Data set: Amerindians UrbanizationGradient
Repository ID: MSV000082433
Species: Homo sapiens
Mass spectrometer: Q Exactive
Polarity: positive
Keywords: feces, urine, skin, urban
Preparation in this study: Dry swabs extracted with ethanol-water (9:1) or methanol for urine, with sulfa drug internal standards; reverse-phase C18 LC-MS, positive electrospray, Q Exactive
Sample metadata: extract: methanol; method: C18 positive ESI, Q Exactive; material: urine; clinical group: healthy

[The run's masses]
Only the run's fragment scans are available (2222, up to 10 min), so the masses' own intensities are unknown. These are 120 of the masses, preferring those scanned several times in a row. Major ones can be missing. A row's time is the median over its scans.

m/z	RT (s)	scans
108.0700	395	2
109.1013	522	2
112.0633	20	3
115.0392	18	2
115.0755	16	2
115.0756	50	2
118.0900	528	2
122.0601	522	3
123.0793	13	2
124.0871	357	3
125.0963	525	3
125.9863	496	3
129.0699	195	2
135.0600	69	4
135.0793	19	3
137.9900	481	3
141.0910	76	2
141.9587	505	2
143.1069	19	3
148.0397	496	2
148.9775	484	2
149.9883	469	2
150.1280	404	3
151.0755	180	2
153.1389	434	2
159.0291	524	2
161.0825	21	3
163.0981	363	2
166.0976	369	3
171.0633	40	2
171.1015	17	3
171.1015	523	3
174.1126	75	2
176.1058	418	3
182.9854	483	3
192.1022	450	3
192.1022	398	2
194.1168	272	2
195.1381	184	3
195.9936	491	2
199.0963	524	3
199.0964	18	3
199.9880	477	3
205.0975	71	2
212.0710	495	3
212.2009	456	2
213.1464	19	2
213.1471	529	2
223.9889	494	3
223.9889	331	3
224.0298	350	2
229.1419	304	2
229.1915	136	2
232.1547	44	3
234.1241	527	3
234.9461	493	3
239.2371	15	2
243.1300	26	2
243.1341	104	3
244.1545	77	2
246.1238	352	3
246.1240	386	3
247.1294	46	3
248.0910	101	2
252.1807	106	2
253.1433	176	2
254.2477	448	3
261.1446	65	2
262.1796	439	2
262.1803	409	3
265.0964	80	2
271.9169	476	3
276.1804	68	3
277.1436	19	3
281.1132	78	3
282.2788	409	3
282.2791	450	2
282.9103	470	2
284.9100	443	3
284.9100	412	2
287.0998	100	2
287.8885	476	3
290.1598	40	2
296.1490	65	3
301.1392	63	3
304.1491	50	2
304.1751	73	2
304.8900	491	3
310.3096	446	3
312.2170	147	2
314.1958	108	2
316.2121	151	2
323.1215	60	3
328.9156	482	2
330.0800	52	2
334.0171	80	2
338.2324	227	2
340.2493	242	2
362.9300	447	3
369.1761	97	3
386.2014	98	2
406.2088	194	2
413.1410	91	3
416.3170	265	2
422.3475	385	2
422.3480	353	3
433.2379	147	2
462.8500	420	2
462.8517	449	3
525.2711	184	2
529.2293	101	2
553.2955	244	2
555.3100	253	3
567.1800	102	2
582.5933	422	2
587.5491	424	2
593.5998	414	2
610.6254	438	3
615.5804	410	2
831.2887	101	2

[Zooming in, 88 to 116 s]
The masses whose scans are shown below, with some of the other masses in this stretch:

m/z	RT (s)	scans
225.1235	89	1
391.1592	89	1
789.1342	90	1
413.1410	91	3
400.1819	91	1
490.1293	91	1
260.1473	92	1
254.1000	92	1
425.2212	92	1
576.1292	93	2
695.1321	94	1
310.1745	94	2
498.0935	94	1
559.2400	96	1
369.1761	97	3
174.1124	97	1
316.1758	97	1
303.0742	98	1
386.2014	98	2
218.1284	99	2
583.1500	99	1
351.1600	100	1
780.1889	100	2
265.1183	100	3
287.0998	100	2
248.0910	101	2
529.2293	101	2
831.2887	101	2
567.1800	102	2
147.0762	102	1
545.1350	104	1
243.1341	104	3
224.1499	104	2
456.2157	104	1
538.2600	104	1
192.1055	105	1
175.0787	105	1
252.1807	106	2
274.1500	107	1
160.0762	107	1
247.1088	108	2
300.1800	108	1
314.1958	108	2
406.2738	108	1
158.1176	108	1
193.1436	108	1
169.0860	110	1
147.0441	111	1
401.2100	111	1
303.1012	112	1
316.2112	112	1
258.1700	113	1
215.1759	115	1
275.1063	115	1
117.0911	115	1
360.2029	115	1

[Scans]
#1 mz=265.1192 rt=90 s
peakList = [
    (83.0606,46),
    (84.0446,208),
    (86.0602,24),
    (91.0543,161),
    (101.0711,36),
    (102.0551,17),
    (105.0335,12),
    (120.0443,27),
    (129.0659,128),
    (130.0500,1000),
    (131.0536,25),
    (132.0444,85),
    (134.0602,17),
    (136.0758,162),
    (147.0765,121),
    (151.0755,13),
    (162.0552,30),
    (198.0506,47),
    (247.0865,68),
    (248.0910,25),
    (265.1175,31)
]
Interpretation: C13H16N2O4, seen as [M+H]+. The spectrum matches Phenylacetylglutamine, NC(=O)CCC(NC(=O)Cc1ccccc1)C(=O)O (MSI level 2).
Peak formulas, by exact mass: 83.0606 = C4H7N2+ (loss of C9H10O4) | 84.0446 = C4H6NO+ (loss of C9H11NO3) | 91.0543 = C7H7+ benzyl/tropylium | 101.0711 = C4H9N2O+ (loss of C9H8O3) | 102.0551 = C4H8NO2+ (loss of C9H9NO2) | 129.0659 = C5H9N2O2+ (loss of C8H8O2) | 130.0500 = C5H8NO3+ (piece *C(CCC(N)=O)C(=O)O) | 136.0758 = C8H10NO+ (piece *NC(=O)Cc1ccccc1) | 147.0765 = C5H11N2O3+ (piece *NC(CCC(N)=O)C(=O)O) | 265.1175 = C13H17N2O4+ precursor

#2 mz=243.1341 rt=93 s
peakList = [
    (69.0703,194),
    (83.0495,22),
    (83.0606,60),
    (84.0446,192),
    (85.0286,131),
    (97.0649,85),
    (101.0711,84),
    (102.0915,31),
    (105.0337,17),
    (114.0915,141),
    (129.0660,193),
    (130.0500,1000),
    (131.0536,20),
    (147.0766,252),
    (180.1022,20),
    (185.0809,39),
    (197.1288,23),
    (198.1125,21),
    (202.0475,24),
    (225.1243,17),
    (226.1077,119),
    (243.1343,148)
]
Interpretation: C11H19N2O4+; most likely C11H18N2O4 as [M+H]+. No structure assigned. Estimated probability 0.74. Class: Carboxylic acids and derivatives.
Peak formulas, by exact mass: 69.0703 = C5H9+ (loss of C6H10N2O4) | 83.0606 = C4H7N2+ (loss of C7H12O4) | 84.0446 = C4H6NO+ (loss of C7H13NO3) | 85.0286 = C4H5O2+ (loss of C7H14N2O2) | 97.0649 = C6H9O+ (loss of C5H10N2O3) | 101.0711 = C4H9N2O+ (loss of C7H10O3) | 114.0915 = C6H12NO+ (loss of C5H7NO3) | 129.0660 = C5H9N2O2+ (loss of C6H10O2) | 130.0500 = C5H8NO3+ (loss of C6H11NO) | 147.0766 = C5H11N2O3+ (loss of C6H8O) | 226.1077 = C11H16NO4+ (loss of NH3) | 243.1343 = C11H19N2O4+ precursor

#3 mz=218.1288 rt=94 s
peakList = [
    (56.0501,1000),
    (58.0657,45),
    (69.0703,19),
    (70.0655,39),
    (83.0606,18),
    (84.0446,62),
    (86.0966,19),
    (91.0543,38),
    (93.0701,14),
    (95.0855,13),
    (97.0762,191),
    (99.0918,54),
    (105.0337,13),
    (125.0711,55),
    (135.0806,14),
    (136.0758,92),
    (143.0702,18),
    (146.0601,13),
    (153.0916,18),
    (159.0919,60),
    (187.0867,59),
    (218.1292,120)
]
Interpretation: Formula C12H15N3O, ion [M+H]+. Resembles Noramidopyrine (CNc1c(C)n(C)n(-c2ccccc2)c1=O) but not peak for peak; possibly an isomer.
Peak formulas, by exact mass: 56.0501 = C3H6N+ (loss of C9H10N2O) | 58.0657 = C3H8N+ (loss of C9H8N2O) | 70.0655 = C4H8N+ (loss of C8H8N2O) | 83.0606 = C4H7N2+ (loss of C8H9NO) | 97.0762 = C5H9N2+ (loss of C7H7NO) | 159.0919 = C10H11N2+ (loss of C2H5NO) | 218.1292 = C12H16N3O+ precursor

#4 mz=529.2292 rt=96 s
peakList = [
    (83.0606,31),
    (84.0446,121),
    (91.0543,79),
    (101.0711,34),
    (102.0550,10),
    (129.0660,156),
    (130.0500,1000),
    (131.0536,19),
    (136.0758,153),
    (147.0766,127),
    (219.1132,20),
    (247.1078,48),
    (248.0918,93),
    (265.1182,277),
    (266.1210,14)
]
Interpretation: Composition C26H33N4O8+; not identified further. Estimated probability 1.00.
Peak formulas, by exact mass: 84.0446 = C4H6NO+ | 91.0543 = C7H7+ | 129.0660 = C5H9N2O2+ | 130.0500 = C5H8NO3+ | 136.0758 = C8H10NO+ | 147.0766 = C5H11N2O3+ | 247.1078 = C13H15N2O3+ | 248.0918 = C13H14NO4+ | 265.1182 = C13H17N2O4+

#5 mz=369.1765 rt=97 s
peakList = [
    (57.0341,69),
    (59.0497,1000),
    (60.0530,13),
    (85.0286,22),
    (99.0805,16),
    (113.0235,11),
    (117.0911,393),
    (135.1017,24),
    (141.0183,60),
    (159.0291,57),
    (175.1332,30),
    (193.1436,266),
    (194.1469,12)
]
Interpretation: C15H29O10+; most likely C15H28O10 as [M+H]+. No structure assigned. Estimated probability 0.98. Class: Organooxygen compounds.
Peak formulas, by exact mass: 57.0341 = C3H5O+ | 59.0497 = C3H7O+ | 117.0911 = C6H13O2+ | 141.0183 = C6H5O4+ | 159.0291 = C6H7O5+ | 193.1436 = C9H21O4+ (loss of C6H8O6)

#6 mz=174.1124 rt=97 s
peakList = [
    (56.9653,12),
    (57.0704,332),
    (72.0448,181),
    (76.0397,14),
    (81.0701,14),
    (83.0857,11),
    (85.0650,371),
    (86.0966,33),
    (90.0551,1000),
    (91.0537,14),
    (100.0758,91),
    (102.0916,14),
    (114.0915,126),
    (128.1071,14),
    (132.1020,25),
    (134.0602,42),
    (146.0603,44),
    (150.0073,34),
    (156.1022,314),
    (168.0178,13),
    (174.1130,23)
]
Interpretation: C8H16NO3+; most likely C8H15NO3 as [M+H]+. No structure assigned. Estimated probability 1.00.
Peak formulas, by exact mass: 57.0704 = C4H9+ (loss of C4H7NO3) | 72.0448 = C3H6NO+ (loss of C5H10O2) | 85.0650 = C5H9O+ (loss of C3H7NO2) | 90.0551 = C3H8NO2+ (loss of C5H8O) | 100.0758 = C5H10NO+ (loss of C3H6O2) | 114.0915 = C6H12NO+ (loss of C2H4O2) | 156.1022 = C8H14NO2+ (loss of H2O) | 174.1130 = C8H16NO3+ precursor

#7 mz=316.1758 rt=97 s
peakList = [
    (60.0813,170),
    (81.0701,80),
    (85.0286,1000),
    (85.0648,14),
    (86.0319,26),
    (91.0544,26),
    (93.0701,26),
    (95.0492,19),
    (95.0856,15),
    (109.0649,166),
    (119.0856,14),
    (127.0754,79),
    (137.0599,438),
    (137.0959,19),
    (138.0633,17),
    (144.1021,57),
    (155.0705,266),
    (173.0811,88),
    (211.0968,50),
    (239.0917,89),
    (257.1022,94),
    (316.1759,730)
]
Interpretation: Lipid: CAR 8:2;O2 (C15H25NO6, [M+H]+).
Peak formulas, by exact mass: 60.0813 = C3H10N+ | 81.0701 = C6H9+ | 85.0286 = C4H5O2+ | 109.0649 = C7H9O+ | 127.0754 = C7H11O2+ (loss of C8H15NO4) | 137.0599 = C8H9O2+ (loss of C7H17NO4) | 144.1021 = C7H14NO2+ (loss of C8H12O4) | 155.0705 = C8H11O3+ (loss of C7H15NO3) | 173.0811 = C8H13O4+ (loss of C7H13NO2) | 211.0968 = C11H15O4+ (loss of C4H11NO2) | 239.0917 = C12H15O5+ | 257.1022 = C12H17O6+ (loss of C3H9N) | 316.1759 = C15H26NO6+ precursor

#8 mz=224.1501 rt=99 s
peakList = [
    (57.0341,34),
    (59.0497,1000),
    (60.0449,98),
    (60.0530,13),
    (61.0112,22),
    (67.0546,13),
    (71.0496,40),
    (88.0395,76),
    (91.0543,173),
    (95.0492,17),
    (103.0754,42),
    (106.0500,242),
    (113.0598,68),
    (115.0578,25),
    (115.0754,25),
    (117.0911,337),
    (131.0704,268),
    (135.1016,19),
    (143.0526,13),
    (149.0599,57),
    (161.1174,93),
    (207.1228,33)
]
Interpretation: Composition C9H22NO5+; not identified further. Estimated probability 1.00.
Peak formulas, by exact mass: 59.0497 = C3H7O+ (loss of C6H15NO4) | 71.0496 = C4H7O+ | 91.0543 = C7H7+ | 103.0754 = C5H11O2+ (loss of C4H11NO3) | 113.0598 = C6H9O2+ | 117.0911 = C6H13O2+ (loss of C3H9NO3) | 131.0704 = C6H11O3+ | 161.1174 = C8H17O3+ (loss of CH5NO2)

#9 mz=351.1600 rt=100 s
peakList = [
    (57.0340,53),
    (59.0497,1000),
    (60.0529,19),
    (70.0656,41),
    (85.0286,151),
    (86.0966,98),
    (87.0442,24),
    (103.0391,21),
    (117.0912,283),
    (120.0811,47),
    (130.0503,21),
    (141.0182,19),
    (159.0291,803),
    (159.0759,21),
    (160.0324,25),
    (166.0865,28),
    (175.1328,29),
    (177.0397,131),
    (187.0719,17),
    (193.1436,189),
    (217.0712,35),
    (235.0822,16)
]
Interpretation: By mass alone: 117.0912 C6H13O2+, 86.0966 C5H12N+, 85.0286 C4H5O2+, 59.0497 C3H7O+, 57.0340 C3H5O+.

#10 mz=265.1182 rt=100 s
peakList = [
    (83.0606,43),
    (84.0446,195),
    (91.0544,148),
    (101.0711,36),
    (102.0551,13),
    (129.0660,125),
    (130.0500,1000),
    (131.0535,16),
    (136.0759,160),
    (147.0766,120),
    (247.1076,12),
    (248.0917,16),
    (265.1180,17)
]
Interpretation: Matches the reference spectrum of Phenylacetylglutamine. Formula C13H16N2O4, ion [M+H]+, structure NC(=O)CCC(NC(=O)Cc1ccccc1)C(=O)O.
Peak formulas, by exact mass: 83.0606 = C4H7N2+ (loss of C9H10O4) | 84.0446 = C4H6NO+ (loss of C9H11NO3) | 91.0544 = C7H7+ benzyl/tropylium | 101.0711 = C4H9N2O+ (loss of C9H8O3) | 102.0551 = C4H8NO2+ (loss of C9H9NO2) | 129.0660 = C5H9N2O2+ (loss of C8H8O2) | 130.0500 = C5H8NO3+ (piece *C(CCC(N)=O)C(=O)O) | 136.0759 = C8H10NO+ (piece *NC(=O)Cc1ccccc1) | 147.0766 = C5H11N2O3+ (piece *NC(CCC(N)=O)C(=O)O) | 247.1076 = C13H15N2O3+ (loss of H2O) | 248.0917 = C13H14NO4+ (loss of NH3) | 265.1180 = C13H17N2O4+ precursor

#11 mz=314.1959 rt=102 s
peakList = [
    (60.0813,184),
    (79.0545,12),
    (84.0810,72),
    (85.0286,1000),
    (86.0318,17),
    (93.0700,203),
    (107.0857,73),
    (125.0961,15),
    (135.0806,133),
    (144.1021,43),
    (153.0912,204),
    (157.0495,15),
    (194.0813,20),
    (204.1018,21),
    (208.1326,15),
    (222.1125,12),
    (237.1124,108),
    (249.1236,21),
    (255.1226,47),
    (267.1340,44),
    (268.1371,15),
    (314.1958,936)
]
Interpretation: Fragments are those of a acylcarnitine. Mass fits CAR 9:2;O, C16H27NO5, as [M+H]+. Only the carbons, unsaturation and extra oxygens of the chain are known.
Peak formulas, by exact mass: 60.0813 = C3H10N+ | 84.0810 = C5H10N+ | 85.0286 = C4H5O2+ | 93.0700 = C7H9+ | 107.0857 = C8H11+ | 135.0806 = C9H11O+ (loss of C7H17NO4) | 144.1021 = C7H14NO2+ (loss of C9H14O3) | 153.0912 = C9H13O2+ (loss of C7H15NO3) | 237.1124 = C13H17O4+ | 255.1226 = C13H19O5+ (loss of C3H9N) | 314.1958 = C16H28NO5+ precursor

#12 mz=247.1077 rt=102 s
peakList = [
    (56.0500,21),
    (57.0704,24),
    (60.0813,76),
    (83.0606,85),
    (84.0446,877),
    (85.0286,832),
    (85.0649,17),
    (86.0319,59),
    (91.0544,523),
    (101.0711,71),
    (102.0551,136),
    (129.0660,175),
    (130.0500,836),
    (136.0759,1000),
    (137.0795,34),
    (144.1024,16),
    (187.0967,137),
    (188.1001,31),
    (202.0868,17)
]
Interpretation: [M+H-H2O]+ of C13H16N2O4: Phenylacetylglutamine, NC(=O)CCC(NC(=O)Cc1ccccc1)C(=O)O. Estimated probability 0.90. Class: Carboxylic acids and derivatives.
Candidates, with the chance of each: 90% Phenylacetylglutamine, NC(=O)CCC(NC(=O)Cc1ccccc1)C(=O)O as [M+H-H2O]+ | 7% Antineoplaston A10, O=C1CCC(NC(=O)Cc2ccccc2)C(=O)N1 as [M+H]+ | 3% not listed
Peak formulas, by exact mass: 60.0813 = C3H10N+ (loss of C10H5NO3) | 83.0606 = C4H7N2+ (loss of C9H8O3) | 84.0446 = C4H6NO+ (loss of C9H9NO2) | 85.0286 = C4H5O2+ (loss of C9H10N2O) | 91.0544 = C7H7+ benzyl/tropylium | 101.0711 = C4H9N2O+ (loss of C9H6O2) | 102.0551 = C4H8NO2+ (loss of C9H7NO) | 129.0660 = C5H9N2O2+ (loss of C8H6O) | 130.0500 = C5H8NO3+ (piece *C(CCC(N)=O)C(=O)O) | 136.0759 = C8H10NO+ (piece *NC(=O)Cc1ccccc1)

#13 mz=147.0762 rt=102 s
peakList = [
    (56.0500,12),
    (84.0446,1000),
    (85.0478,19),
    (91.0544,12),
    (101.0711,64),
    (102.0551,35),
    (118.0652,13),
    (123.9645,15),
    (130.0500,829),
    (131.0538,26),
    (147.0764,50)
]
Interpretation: Composition C5H11N2O3+; not identified further. May be an in-source fragment. Estimated probability 1.00.
Peak formulas, by exact mass: 84.0446 = C4H6NO+ (loss of CH5NO2) | 101.0711 = C4H9N2O+ (loss of CH2O2) | 130.0500 = C5H8NO3+ (loss of NH3) | 147.0764 = C5H11N2O3+ precursor

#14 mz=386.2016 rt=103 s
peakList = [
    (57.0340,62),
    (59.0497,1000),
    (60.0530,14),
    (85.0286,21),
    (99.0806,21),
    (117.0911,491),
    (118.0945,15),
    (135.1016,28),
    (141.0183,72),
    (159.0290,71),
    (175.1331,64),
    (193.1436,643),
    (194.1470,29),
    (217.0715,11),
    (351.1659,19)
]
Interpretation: Elutes with scan 5, and the two masses fit one molecule, C15H28O10, as [M+H]+ there and [M+NH4]+ here. So this ion is probably C15H32NO10+.
Peak formulas, by exact mass: 57.0340 = C3H5O+ | 59.0497 = C3H7O+ | 117.0911 = C6H13O2+ | 141.0183 = C6H5O4+ | 159.0290 = C6H7O5+ | 175.1331 = C9H19O3+ | 193.1436 = C9H21O4+ (loss of C6H11NO6)

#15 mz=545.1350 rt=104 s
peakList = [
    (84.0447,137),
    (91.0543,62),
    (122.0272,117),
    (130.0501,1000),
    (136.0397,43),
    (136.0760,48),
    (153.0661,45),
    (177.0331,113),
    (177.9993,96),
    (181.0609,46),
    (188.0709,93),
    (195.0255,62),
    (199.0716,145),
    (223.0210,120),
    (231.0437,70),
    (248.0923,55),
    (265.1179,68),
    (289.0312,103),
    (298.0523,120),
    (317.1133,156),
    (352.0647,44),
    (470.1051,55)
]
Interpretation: C21H29N4O9S2+; most likely C21H28N4O9S2 as [M+H]+. No structure assigned. Estimated probability 0.99.
Candidates for C21H28N4O9S2 [M+H]+, with the chance of each: 20% NC(CSSCC(NC(=O)CCC(NC(=O)Cc1ccccc1)C(=O)O)C(=O)NCC(=O)O)C(=O)O (in silico) | 80% not listed
Peak formulas, by exact mass: 84.0447 = C4H6NO+ | 91.0543 = C7H7+ | 122.0272 = C3H8NO2S+ | 130.0501 = C5H8NO3+ | 136.0397 = C7H6NO2+ | 136.0760 = C8H10NO+ | 153.0661 = C7H9N2O2+ | 181.0609 = C8H9N2O3+ | 188.0709 = C11H10NO2+ | 199.0716 = C8H11N2O4+ | 248.0923 = C13H14NO4+ | 265.1179 = C13H17N2O4+ | 470.1051 = C19H24N3O7S2+ (loss of C2H5NO2)

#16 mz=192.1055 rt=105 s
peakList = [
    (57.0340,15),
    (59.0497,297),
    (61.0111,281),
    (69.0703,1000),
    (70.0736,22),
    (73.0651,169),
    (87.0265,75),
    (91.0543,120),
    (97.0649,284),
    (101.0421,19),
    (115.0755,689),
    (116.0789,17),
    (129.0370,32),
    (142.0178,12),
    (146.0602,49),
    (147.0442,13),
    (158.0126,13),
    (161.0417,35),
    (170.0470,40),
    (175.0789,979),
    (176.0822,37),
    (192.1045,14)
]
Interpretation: Composition C8H18NO2S+; not identified further. Estimated probability 1.00.
Peak formulas, by exact mass: 59.0497 = C3H7O+ (loss of C5H11NOS) | 61.0111 = C2H5S+ (loss of C6H13NO2) | 69.0703 = C5H9+ (loss of C3H9NO2S) | 73.0651 = C4H9O+ (loss of C4H9NOS) | 87.0265 = C4H7S+ (loss of C4H11NO2) | 91.0543 = C7H7+ | 97.0649 = C6H9O+ | 115.0755 = C6H11O2+ (loss of C2H7NS) | 175.0789 = C8H15O2S+ (loss of NH3) | 192.1045 = C8H18NO2S+ precursor

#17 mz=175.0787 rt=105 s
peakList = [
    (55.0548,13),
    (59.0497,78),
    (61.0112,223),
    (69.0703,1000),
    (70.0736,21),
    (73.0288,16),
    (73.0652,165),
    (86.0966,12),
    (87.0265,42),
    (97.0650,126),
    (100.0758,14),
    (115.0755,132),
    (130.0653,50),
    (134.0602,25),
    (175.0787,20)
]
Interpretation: Composition C8H15O2S+; not identified further. Estimated probability 0.94.
Peak formulas, by exact mass: 59.0497 = C3H7O+ (loss of C5H8OS) | 61.0112 = C2H5S+ (loss of C6H10O2) | 69.0703 = C5H9+ (loss of C3H6O2S) | 73.0652 = C4H9O+ (loss of C4H6OS) | 87.0265 = C4H7S+ (loss of C4H8O2) | 97.0650 = C6H9O+ (loss of C2H6OS) | 115.0755 = C6H11O2+ (loss of C2H4S) | 175.0787 = C8H15O2S+ precursor

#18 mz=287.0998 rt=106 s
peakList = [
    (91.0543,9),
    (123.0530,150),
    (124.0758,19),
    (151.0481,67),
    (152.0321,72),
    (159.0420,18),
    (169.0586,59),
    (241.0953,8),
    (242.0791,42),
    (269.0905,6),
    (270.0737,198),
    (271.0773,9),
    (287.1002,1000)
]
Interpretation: [M+Na]+ of Phenylacetylglutamine (C13H16N2O4); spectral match. NC(=O)CCC(NC(=O)Cc1ccccc1)C(=O)O Isomers are not excluded.
Peak formulas, by exact mass: 123.0530 = C4H8N2NaO+ (loss of C9H8O3) | 151.0481 = C5H8N2NaO2+ (loss of C8H8O2) | 152.0321 = C5H7NNaO3+ (loss of C8H9NO) | 169.0586 = C5H10N2NaO3+ (loss of C8H6O) | 270.0737 = C13H13NNaO4+ (loss of NH3) | 287.1002 = C13H16N2NaO4+ precursor

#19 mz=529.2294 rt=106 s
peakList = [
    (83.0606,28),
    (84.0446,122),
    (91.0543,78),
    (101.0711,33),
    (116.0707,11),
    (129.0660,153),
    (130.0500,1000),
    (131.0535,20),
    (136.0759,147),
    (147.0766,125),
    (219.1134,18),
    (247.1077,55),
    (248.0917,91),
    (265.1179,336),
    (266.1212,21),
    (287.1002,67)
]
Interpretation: Elutes with scan 18, and the two masses fit one molecule, C13H16N2O4, as [M+Na]+ there and [2M+H]+ here. The ion is then C26H33N4O8+.
Peak formulas, by exact mass: 84.0446 = C4H6NO+ | 91.0543 = C7H7+ | 129.0660 = C5H9N2O2+ | 130.0500 = C5H8NO3+ | 136.0759 = C8H10NO+ | 147.0766 = C5H11N2O3+ | 247.1077 = C13H15N2O3+ | 248.0917 = C13H14NO4+ | 265.1179 = C13H17N2O4+

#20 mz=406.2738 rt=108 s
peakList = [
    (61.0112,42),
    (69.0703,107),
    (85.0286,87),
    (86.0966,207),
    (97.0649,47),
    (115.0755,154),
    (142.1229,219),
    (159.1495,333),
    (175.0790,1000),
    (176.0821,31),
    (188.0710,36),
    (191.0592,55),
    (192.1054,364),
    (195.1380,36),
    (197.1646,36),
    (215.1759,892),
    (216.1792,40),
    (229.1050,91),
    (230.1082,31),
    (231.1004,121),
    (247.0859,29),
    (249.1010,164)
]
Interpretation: By mass alone: 159.1495 C8H19N2O+, 142.1229 C8H16NO+, 115.0755 C6H11O2+, 86.0966 C5H12N+, 85.0286 C4H5O2+, 69.0703 C5H9+. Candidate ion formulas, none certain: C19H40N3O4S+, score 0.35.

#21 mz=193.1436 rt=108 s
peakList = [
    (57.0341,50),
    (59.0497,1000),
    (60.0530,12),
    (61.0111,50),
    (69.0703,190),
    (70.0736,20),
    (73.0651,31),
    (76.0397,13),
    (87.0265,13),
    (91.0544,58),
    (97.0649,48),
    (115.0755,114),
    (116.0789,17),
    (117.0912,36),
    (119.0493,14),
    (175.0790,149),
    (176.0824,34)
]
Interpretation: C9H21O4+; most likely C9H20O4 as [M+H]+. No structure assigned. This scan alone may not settle the call. Estimated probability 0.90.
Peak formulas, by exact mass: 57.0341 = C3H5O+ | 59.0497 = C3H7O+ (loss of C6H14O3) | 69.0703 = C5H9+ | 91.0544 = C7H7+ | 97.0649 = C6H9O+ | 115.0755 = C6H11O2+

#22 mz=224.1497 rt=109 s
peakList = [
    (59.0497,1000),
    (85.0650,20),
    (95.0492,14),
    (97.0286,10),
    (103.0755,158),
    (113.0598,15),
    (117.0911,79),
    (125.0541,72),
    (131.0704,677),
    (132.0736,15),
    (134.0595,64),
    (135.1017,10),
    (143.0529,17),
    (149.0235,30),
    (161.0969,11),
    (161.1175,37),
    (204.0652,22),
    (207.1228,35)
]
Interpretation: C9H22NO5+; most likely C9H18O5 as [M+NH4]+. No structure assigned. Estimated probability 0.99.
Peak formulas, by exact mass: 59.0497 = C3H7O+ (loss of C6H15NO4) | 103.0755 = C5H11O2+ (loss of C4H11NO3) | 117.0911 = C6H13O2+ (loss of C3H9NO3) | 131.0704 = C6H11O3+

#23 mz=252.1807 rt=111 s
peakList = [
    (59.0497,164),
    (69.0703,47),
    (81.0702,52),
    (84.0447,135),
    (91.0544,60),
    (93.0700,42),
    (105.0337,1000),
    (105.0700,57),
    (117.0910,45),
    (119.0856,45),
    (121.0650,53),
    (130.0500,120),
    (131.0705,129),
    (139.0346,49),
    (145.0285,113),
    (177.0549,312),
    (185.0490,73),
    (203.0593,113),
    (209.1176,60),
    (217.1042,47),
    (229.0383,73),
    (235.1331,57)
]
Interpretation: Best ion formula, uncertain: C11H26NO5+. Estimated probability 0.53.
Peak formulas, by exact mass: 59.0497 = C3H7O+ (loss of C8H19NO4) | 69.0703 = C5H9+ | 81.0702 = C6H9+ | 84.0447 = C4H6NO+ | 91.0544 = C7H7+ | 93.0700 = C7H9+ | 105.0337 = C7H5O+ | 105.0700 = C8H9+ | 117.0910 = C6H13O2+ (loss of C5H13NO3) | 119.0856 = C9H11+ | 121.0650 = C8H9O+ | 130.0500 = C5H8NO3+ | 131.0705 = C6H11O3+

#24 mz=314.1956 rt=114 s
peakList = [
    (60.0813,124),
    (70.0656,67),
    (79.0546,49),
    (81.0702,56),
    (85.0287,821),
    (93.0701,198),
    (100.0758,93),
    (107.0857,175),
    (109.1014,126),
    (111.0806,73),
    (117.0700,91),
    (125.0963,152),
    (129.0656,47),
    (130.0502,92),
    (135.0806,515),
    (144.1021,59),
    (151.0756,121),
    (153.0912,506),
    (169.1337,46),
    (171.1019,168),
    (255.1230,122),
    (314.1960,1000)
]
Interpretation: [M+H]+ of CAR 9:2;O, C16H27NO5 (rule-based lipid annotation).
Peak formulas, by exact mass: 60.0813 = C3H10N+ | 70.0656 = C4H8N+ | 79.0546 = C6H7+ | 81.0702 = C6H9+ | 85.0287 = C4H5O2+ | 93.0701 = C7H9+ | 100.0758 = C5H10NO+ | 107.0857 = C8H11+ | 109.1014 = C8H13+ | 111.0806 = C7H11O+ | 117.0700 = C9H9+ | 125.0963 = C8H13O+ (loss of C8H15NO4) | 130.0502 = C5H8NO3+ (loss of C11H20O2) | 135.0806 = C9H11O+ (loss of C7H17NO4) | 144.1021 = C7H14NO2+ (loss of C9H14O3) | 151.0756 = C9H11O2+ (loss of C7H17NO3) | 153.0912 = C9H13O2+ (loss of C7H15NO3) | 171.1019 = C9H15O3+ (loss of C7H13NO2) | 255.1230 = C13H19O5+ (loss of C3H9N) | 314.1960 = C16H28NO5+ precursor

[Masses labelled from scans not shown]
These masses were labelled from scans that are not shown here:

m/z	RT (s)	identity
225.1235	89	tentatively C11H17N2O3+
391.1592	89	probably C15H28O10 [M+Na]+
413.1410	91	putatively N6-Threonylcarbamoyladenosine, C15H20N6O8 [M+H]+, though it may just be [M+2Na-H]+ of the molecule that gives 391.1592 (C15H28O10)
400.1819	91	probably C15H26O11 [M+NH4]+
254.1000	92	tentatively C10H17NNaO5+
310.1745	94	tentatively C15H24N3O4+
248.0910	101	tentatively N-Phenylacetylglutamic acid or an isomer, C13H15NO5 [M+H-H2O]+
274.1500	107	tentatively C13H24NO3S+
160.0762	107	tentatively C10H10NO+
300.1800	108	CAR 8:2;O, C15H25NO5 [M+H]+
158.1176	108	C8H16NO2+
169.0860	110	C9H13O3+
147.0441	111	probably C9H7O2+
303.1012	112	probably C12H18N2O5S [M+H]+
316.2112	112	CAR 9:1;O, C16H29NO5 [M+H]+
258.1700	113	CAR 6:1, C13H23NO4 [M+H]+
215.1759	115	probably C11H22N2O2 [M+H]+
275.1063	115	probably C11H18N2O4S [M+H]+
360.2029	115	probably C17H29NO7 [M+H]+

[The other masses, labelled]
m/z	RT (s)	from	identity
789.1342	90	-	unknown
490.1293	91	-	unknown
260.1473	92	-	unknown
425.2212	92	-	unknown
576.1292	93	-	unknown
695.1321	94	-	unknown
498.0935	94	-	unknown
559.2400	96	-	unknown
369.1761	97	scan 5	probably C15H28O10 [M+H]+
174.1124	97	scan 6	probably C8H15NO3 [M+H]+
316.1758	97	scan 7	CAR 8:2;O2, C15H25NO6 [M+H]+
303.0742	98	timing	probably [M+K]+ of the molecule that gives 287.0998 (putatively Phenylacetylglutamine)
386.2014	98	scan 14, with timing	probably [M+NH4]+ of the molecule that gives 369.1761 (C15H28O10)
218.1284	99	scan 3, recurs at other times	tentatively Noramidopyrine or an isomer, C12H15N3O [M+H]+ (perhaps background, or a peak's tail)
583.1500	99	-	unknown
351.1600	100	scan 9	unknown
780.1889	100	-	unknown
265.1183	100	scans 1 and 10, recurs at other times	putatively Phenylacetylglutamine, C13H16N2O4 [M+H]+ (perhaps background, or a peak's tail)
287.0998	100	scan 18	putatively Phenylacetylglutamine, C13H16N2O4 [M+Na]+
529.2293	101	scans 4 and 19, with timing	probably [2M+H]+ of the molecule that gives 287.0998 (putatively Phenylacetylglutamine)
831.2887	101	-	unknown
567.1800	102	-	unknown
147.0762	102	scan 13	C5H11N2O3+
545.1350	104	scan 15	probably C21H28N4O9S2 [M+H]+
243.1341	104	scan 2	probably C11H18N2O4 [M+H]+
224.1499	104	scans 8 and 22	probably C9H18O5 [M+NH4]+
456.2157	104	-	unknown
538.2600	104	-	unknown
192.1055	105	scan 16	C8H18NO2S+
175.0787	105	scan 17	C8H15O2S+
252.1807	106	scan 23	tentatively C11H26NO5+
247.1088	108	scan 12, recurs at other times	Phenylacetylglutamine, C13H16N2O4 [M+H-H2O]+ (perhaps background, or a peak's tail)
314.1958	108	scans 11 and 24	CAR 9:2;O, C16H27NO5 [M+H]+
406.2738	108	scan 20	unknown
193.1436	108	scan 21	probably C9H20O4 [M+H]+
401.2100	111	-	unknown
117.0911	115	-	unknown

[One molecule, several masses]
- At 97 s, 2 masses probably come from one molecule, C15H28O10: 369.1761 [M+H]+ and 386.2014 [M+NH4]+.
- At 100 s, 3 masses probably come from one molecule, putatively Phenylacetylglutamine (C13H16N2O4): 287.0998 [M+Na]+, 303.0742 [M+K]+ and 529.2293 [2M+H]+.